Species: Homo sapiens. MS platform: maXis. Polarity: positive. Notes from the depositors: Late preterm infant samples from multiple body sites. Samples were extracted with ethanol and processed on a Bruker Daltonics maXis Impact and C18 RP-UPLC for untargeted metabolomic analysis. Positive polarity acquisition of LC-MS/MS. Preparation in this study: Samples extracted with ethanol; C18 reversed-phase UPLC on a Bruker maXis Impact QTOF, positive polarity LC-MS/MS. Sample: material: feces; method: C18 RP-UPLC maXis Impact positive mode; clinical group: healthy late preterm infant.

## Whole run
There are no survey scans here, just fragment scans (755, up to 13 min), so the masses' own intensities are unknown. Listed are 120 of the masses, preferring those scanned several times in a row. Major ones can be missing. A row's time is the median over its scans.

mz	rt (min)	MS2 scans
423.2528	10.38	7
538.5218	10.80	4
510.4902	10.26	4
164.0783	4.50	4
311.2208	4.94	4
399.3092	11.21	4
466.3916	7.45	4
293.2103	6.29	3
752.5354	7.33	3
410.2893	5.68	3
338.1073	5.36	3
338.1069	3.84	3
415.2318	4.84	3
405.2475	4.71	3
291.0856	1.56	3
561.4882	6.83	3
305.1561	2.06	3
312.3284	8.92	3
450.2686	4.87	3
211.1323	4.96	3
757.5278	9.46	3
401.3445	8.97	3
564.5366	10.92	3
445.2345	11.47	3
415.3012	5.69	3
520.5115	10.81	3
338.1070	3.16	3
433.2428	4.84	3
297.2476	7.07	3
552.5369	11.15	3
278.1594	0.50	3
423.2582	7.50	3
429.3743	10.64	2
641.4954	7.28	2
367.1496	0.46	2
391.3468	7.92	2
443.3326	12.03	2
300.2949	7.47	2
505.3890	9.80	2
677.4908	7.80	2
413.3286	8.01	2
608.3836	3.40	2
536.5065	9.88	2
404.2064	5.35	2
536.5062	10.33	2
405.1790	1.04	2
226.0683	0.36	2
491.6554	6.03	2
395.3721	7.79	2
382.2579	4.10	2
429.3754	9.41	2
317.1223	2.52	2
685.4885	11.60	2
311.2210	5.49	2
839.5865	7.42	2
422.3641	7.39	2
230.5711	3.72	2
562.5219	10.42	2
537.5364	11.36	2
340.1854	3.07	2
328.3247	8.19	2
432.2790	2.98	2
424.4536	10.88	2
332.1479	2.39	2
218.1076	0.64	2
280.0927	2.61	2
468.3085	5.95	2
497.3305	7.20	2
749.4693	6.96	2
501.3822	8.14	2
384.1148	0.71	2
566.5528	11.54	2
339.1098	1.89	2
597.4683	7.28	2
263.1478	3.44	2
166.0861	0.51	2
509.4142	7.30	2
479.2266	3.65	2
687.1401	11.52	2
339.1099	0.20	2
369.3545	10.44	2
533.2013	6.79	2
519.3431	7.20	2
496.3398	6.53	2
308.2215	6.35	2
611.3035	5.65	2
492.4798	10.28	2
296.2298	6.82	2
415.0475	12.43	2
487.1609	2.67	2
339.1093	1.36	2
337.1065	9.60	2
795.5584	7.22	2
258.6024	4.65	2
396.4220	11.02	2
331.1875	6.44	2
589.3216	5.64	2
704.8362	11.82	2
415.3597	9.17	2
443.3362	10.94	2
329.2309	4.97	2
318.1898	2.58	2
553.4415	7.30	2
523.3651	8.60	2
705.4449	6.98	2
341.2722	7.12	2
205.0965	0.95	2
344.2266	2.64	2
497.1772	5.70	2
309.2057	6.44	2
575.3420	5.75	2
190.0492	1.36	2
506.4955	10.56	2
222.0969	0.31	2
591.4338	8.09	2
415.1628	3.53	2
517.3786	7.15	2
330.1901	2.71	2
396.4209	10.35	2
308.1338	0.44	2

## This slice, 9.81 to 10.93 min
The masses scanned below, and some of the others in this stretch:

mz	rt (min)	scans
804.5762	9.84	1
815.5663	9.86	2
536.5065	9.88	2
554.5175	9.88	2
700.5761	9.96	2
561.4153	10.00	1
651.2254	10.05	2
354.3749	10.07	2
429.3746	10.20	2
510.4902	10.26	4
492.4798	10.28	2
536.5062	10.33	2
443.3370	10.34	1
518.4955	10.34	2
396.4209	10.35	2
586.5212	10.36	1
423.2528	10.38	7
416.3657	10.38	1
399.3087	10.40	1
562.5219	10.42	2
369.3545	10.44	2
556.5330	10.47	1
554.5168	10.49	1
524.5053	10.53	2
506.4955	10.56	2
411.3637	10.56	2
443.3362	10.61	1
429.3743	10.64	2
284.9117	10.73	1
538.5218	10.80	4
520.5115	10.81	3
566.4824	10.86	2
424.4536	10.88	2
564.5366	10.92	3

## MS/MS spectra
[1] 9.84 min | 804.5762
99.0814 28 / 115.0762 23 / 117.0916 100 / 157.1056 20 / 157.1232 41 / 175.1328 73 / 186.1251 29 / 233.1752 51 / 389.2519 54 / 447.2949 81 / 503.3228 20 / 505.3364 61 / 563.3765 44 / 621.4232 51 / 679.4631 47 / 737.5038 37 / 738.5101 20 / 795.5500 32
Low-mass fragments fit 157.1232 C9H17O2+, 117.0916 C6H13O2+, 115.0762 C6H11O2+, 99.0814 C6H11O+. Formula: undetermined. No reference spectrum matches.

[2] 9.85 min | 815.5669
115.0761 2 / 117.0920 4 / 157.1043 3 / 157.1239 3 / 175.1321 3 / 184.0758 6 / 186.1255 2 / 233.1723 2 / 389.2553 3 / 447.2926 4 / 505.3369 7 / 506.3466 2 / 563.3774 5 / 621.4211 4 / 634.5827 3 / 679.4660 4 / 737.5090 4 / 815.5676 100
Low-mass fragments fit 117.0920 C6H13O2+, 115.0761 C6H11O2+. Formula: undetermined. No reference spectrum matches.

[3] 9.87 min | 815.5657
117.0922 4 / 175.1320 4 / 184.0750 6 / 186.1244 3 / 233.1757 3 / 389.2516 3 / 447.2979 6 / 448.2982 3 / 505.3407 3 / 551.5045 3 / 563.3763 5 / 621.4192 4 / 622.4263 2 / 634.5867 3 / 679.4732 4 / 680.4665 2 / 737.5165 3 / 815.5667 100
Mass differences fit C6H6 to 737.5165. Formula: undetermined. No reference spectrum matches.

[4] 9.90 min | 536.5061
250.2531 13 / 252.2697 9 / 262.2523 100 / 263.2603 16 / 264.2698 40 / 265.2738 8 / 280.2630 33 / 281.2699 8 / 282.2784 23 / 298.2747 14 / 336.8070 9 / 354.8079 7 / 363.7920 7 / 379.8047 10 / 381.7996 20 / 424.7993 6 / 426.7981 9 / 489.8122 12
[M+H]+ of Cer 34:2;O2, C34H65NO3 (rule-based lipid annotation).

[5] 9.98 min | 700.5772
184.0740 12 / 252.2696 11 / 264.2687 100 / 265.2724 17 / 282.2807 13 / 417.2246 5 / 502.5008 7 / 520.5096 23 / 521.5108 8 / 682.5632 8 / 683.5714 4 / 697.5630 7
Tentatively the lipid HexCer 34:1;O2 (C40H77NO8, [M+H]+). Estimated probability 0.61.

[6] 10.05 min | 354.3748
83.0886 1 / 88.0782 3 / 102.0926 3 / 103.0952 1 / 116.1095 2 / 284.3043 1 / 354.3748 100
Ion formula C23H48NO+; adduct and structure open. This scan alone may not settle the call.

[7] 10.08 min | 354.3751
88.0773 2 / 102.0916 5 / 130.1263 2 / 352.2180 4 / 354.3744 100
Ion formula C23H48NO+; adduct and structure open. This scan alone may not settle the call.

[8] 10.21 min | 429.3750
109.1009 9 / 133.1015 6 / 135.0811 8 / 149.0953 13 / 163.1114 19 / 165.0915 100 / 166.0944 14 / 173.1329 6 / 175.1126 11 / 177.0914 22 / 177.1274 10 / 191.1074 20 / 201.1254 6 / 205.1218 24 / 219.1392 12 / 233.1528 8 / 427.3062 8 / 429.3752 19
Ion C29H49O2+, likely [M+H]+ of C29H48O2; structure open. Estimated probability 0.71. Class: Prenol lipids.

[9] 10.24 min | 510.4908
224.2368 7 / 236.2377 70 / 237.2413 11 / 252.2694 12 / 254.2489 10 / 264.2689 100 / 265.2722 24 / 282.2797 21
Tentatively the lipid Cer 32:1;O2 (C32H63NO3, [M+H]+). Estimated probability 0.60.

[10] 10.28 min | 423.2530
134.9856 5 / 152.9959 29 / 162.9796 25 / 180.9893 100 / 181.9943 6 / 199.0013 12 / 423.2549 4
Ion formula probably C20H40O7P+. This scan alone may not settle the call. Estimated probability 0.70.
Chance of each structure for C20H39O7P [M+H]+:
- dibutyl 2-dibutoxyphosphorylbutanedioate, CCCCOC(=O)CC(C(=O)OCCCC)P(=O)(OCCCC)OCCCC, p=0.23
- (1,4-dioctoxy-1,4-dioxobutan-2-yl)phosphonic acid, CCCCCCCCOC(=O)CC(C(=O)OCCCCCCCC)P(=O)(O)O, p=0.08
- not listed, p=0.69

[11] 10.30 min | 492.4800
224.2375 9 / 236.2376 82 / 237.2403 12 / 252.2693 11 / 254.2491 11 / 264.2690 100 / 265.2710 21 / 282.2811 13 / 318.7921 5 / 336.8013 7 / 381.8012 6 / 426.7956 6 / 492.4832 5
Comes out with scan 9, and together they fit one molecule, C32H63NO3, as [M+H]+ there and [M+H-H2O]+ here. Tentatively the lipid Cer 32:1;O2 (C32H63NO3, [M+H-H2O]+). Estimated probability 0.59.

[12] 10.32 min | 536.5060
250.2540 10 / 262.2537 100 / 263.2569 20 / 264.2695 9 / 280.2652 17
Tentatively the lipid Cer 34:2;O2 (C34H65NO3, [M+H]+). Estimated probability 0.54.

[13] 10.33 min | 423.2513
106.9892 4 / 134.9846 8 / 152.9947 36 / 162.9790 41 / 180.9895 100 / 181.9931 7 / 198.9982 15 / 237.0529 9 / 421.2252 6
Ion C20H40O7P+, likely [M+H]+ of C20H39O7P; structure open. This scan alone may not settle the call. Estimated probability 0.84.
Chance of each structure for C20H39O7P [M+H]+:
- dibutyl 2-dibutoxyphosphorylbutanedioate, CCCCOC(=O)CC(C(=O)OCCCC)P(=O)(OCCCC)OCCCC, p=0.30
- (1,4-dioctoxy-1,4-dioxobutan-2-yl)phosphonic acid, CCCCCCCCOC(=O)CC(C(=O)OCCCCCCCC)P(=O)(O)O, p=0.11
- not listed, p=0.59

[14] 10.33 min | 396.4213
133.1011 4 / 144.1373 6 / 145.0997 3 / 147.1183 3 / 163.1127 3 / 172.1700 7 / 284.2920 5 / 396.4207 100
Ion formula C26H54NO+; adduct and structure open.

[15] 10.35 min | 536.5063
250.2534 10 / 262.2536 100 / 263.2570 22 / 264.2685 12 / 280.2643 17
Tentatively the lipid Cer 34:2;O2 (C34H65NO3, [M+H]+). Estimated probability 0.54.

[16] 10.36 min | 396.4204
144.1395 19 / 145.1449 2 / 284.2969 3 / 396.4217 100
Ion formula probably C26H54NO+.

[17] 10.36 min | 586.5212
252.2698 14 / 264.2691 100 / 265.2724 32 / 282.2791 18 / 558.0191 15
Ion C38H68NO3+, likely [M+H]+ of C38H67NO3; structure open. Estimated probability 0.98. Class: Sphingolipids.

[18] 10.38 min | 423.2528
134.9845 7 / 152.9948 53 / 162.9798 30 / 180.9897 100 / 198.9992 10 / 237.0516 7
Ion C20H40O7P+, likely [M+H]+ of C20H39O7P; structure open. This scan alone may not settle the call. Estimated probability 0.72.
Chance of each structure for C20H39O7P [M+H]+:
- dibutyl 2-dibutoxyphosphorylbutanedioate, CCCCOC(=O)CC(C(=O)OCCCC)P(=O)(OCCCC)OCCCC, p=0.26
- (1,4-dioctoxy-1,4-dioxobutan-2-yl)phosphonic acid, CCCCCCCCOC(=O)CC(C(=O)OCCCCCCCC)P(=O)(O)O, p=0.10
- not listed, p=0.64

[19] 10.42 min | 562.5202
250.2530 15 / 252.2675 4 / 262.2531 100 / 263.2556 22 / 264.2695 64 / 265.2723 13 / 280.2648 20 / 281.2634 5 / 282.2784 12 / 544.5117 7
Fragments are those of a ceramide. Mass fits Cer 36:3;O2, C36H67NO3, as [M+H]+.

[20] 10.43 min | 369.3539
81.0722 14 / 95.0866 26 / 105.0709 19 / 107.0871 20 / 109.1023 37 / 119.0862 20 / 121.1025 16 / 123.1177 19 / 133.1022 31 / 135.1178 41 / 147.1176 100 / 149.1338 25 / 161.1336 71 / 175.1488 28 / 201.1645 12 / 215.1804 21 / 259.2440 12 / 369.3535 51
Ion C27H45+, likely [M+H-2H2O]+ of C27H48O2; structure open. Estimated probability 0.84. Class: Steroids and steroid derivatives.
Chance of each structure for C27H48O2 [M+H-2H2O]+:
- 5-beta-cholestan-3-beta,6-beta-diol, CC(C)CCCC(C)C1CCC2C3CC(O)C4CC(O)CCC4(C)C3CCC12C, p=0.13
- CC(C)CCCC(C)C1CCC2C3CCC4CC(O)CC(O)C4(C)C3CCC12C, p=0.06
- 5beta-cholestane-3alpha,7alpha-diol, CC(C)CCCC(C)C1CCC2C3C(O)CC4CC(O)CCC4(C)C3CCC12C, p=0.05
- 5alpha-Hydroxycholesterol, CC(C)CCCC(C)C1CCC2C3CCC4(O)CC(O)CCC4(C)C3CCC12C, p=0.05
- not listed, p=0.71

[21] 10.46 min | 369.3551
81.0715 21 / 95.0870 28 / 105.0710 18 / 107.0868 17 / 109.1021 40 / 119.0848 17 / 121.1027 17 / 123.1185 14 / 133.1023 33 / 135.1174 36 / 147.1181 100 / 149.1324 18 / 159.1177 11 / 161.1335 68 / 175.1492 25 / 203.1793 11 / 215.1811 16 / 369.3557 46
Low-mass fragments fit 161.1335 C12H17+, 149.1324 C11H17+, 135.1174 C10H15+, 119.0848 C9H11+, 109.1021 C8H13+. Formula: undetermined. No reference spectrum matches.

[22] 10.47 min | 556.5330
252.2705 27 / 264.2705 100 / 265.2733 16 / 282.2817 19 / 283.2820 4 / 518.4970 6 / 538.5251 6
Ion formula probably C34H70NO4+. This scan alone may not settle the call.

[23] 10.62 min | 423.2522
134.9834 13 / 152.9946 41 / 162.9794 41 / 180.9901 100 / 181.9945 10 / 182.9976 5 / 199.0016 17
[M+H]+ of C20H39O7P; best candidate, uncertain: dibutyl 2-dibutoxyphosphorylbutanedioate, CCCCOC(=O)CC(C(=O)OCCCC)P(=O)(OCCCC)OCCCC. This scan alone may not settle the call. Estimated probability 0.51.
Chance of each structure for C20H39O7P [M+H]+:
- dibutyl 2-dibutoxyphosphorylbutanedioate, CCCCOC(=O)CC(C(=O)OCCCC)P(=O)(OCCCC)OCCCC, p=0.51
- not listed, p=0.49

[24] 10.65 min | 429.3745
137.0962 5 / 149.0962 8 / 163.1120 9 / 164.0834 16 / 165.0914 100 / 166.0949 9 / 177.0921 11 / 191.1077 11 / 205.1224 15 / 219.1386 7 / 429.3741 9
Ion C29H49O2+, likely [M+H]+ of C29H48O2; structure open. Estimated probability 0.74. Class: Prenol lipids.

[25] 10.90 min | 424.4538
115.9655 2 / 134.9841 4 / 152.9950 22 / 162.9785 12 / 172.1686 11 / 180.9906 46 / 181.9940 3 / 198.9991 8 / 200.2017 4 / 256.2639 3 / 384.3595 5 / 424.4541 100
Ion formula probably C28H58NO+. This scan alone may not settle the call.

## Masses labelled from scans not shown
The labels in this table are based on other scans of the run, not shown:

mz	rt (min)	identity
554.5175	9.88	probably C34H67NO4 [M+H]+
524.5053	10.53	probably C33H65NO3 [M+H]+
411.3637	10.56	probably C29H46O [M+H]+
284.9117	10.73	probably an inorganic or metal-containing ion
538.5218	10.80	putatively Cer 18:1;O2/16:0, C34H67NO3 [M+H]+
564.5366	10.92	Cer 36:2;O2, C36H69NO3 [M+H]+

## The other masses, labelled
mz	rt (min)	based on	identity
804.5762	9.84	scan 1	no label
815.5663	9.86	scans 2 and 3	no label
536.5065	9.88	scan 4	Cer 34:2;O2, C34H65NO3 [M+H]+
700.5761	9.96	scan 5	tentatively HexCer 34:1;O2, C40H77NO8 [M+H]+
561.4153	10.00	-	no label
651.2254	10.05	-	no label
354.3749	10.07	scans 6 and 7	probably C23H48NO+
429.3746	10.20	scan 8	probably C29H48O2 [M+H]+
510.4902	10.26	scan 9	tentatively Cer 32:1;O2, C32H63NO3 [M+H]+
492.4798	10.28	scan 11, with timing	probably [M+H-H2O]+ of the molecule that gives 510.4902 (tentatively Cer 32:1;O2)
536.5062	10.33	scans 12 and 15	tentatively Cer 34:2;O2, C34H65NO3 [M+H]+
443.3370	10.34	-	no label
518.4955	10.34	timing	probably [M+H-H2O]+ of the molecule that gives 536.5062 (tentatively Cer 34:2;O2)
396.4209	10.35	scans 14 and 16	probably C26H54NO+
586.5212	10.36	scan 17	probably C38H67NO3 [M+H]+
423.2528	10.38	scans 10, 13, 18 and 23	tentatively dibutyl 2-dibutoxyphosphorylbutanedioate, C20H39O7P [M+H]+, usually a lab contaminant
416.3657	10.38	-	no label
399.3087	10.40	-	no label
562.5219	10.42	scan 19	Cer 36:3;O2, C36H67NO3 [M+H]+
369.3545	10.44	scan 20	probably C27H48O2 [M+H-2H2O]+
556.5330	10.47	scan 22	tentatively C34H70NO4+
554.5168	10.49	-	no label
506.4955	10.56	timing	probably [M+H-H2O]+ of the molecule that gives 524.5053 (C33H65NO3)
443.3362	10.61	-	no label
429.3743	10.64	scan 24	probably C29H48O2 [M+H]+
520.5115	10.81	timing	probably [M+H-H2O]+ of the molecule that gives 538.5218 (putatively Cer 18:1;O2/16:0)
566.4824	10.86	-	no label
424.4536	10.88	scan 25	tentatively C28H58NO+

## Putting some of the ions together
- At 10.26 min, 2 masses probably come from one molecule, tentatively Cer 32:1;O2 (C32H63NO3): 510.4902 [M+H]+ and 492.4798 [M+H-H2O]+.
- At 10.33 min, 2 masses probably come from one molecule, tentatively Cer 34:2;O2 (C34H65NO3): 536.5062 [M+H]+ and 518.4955 [M+H-H2O]+.
- At 10.53 min, 2 masses probably come from one molecule, C33H65NO3: 524.5053 [M+H]+ and 506.4955 [M+H-H2O]+.
- At 10.80 min, 2 masses probably come from one molecule, putatively Cer 18:1;O2/16:0 (C34H67NO3): 538.5218 [M+H]+ and 520.5115 [M+H-H2O]+.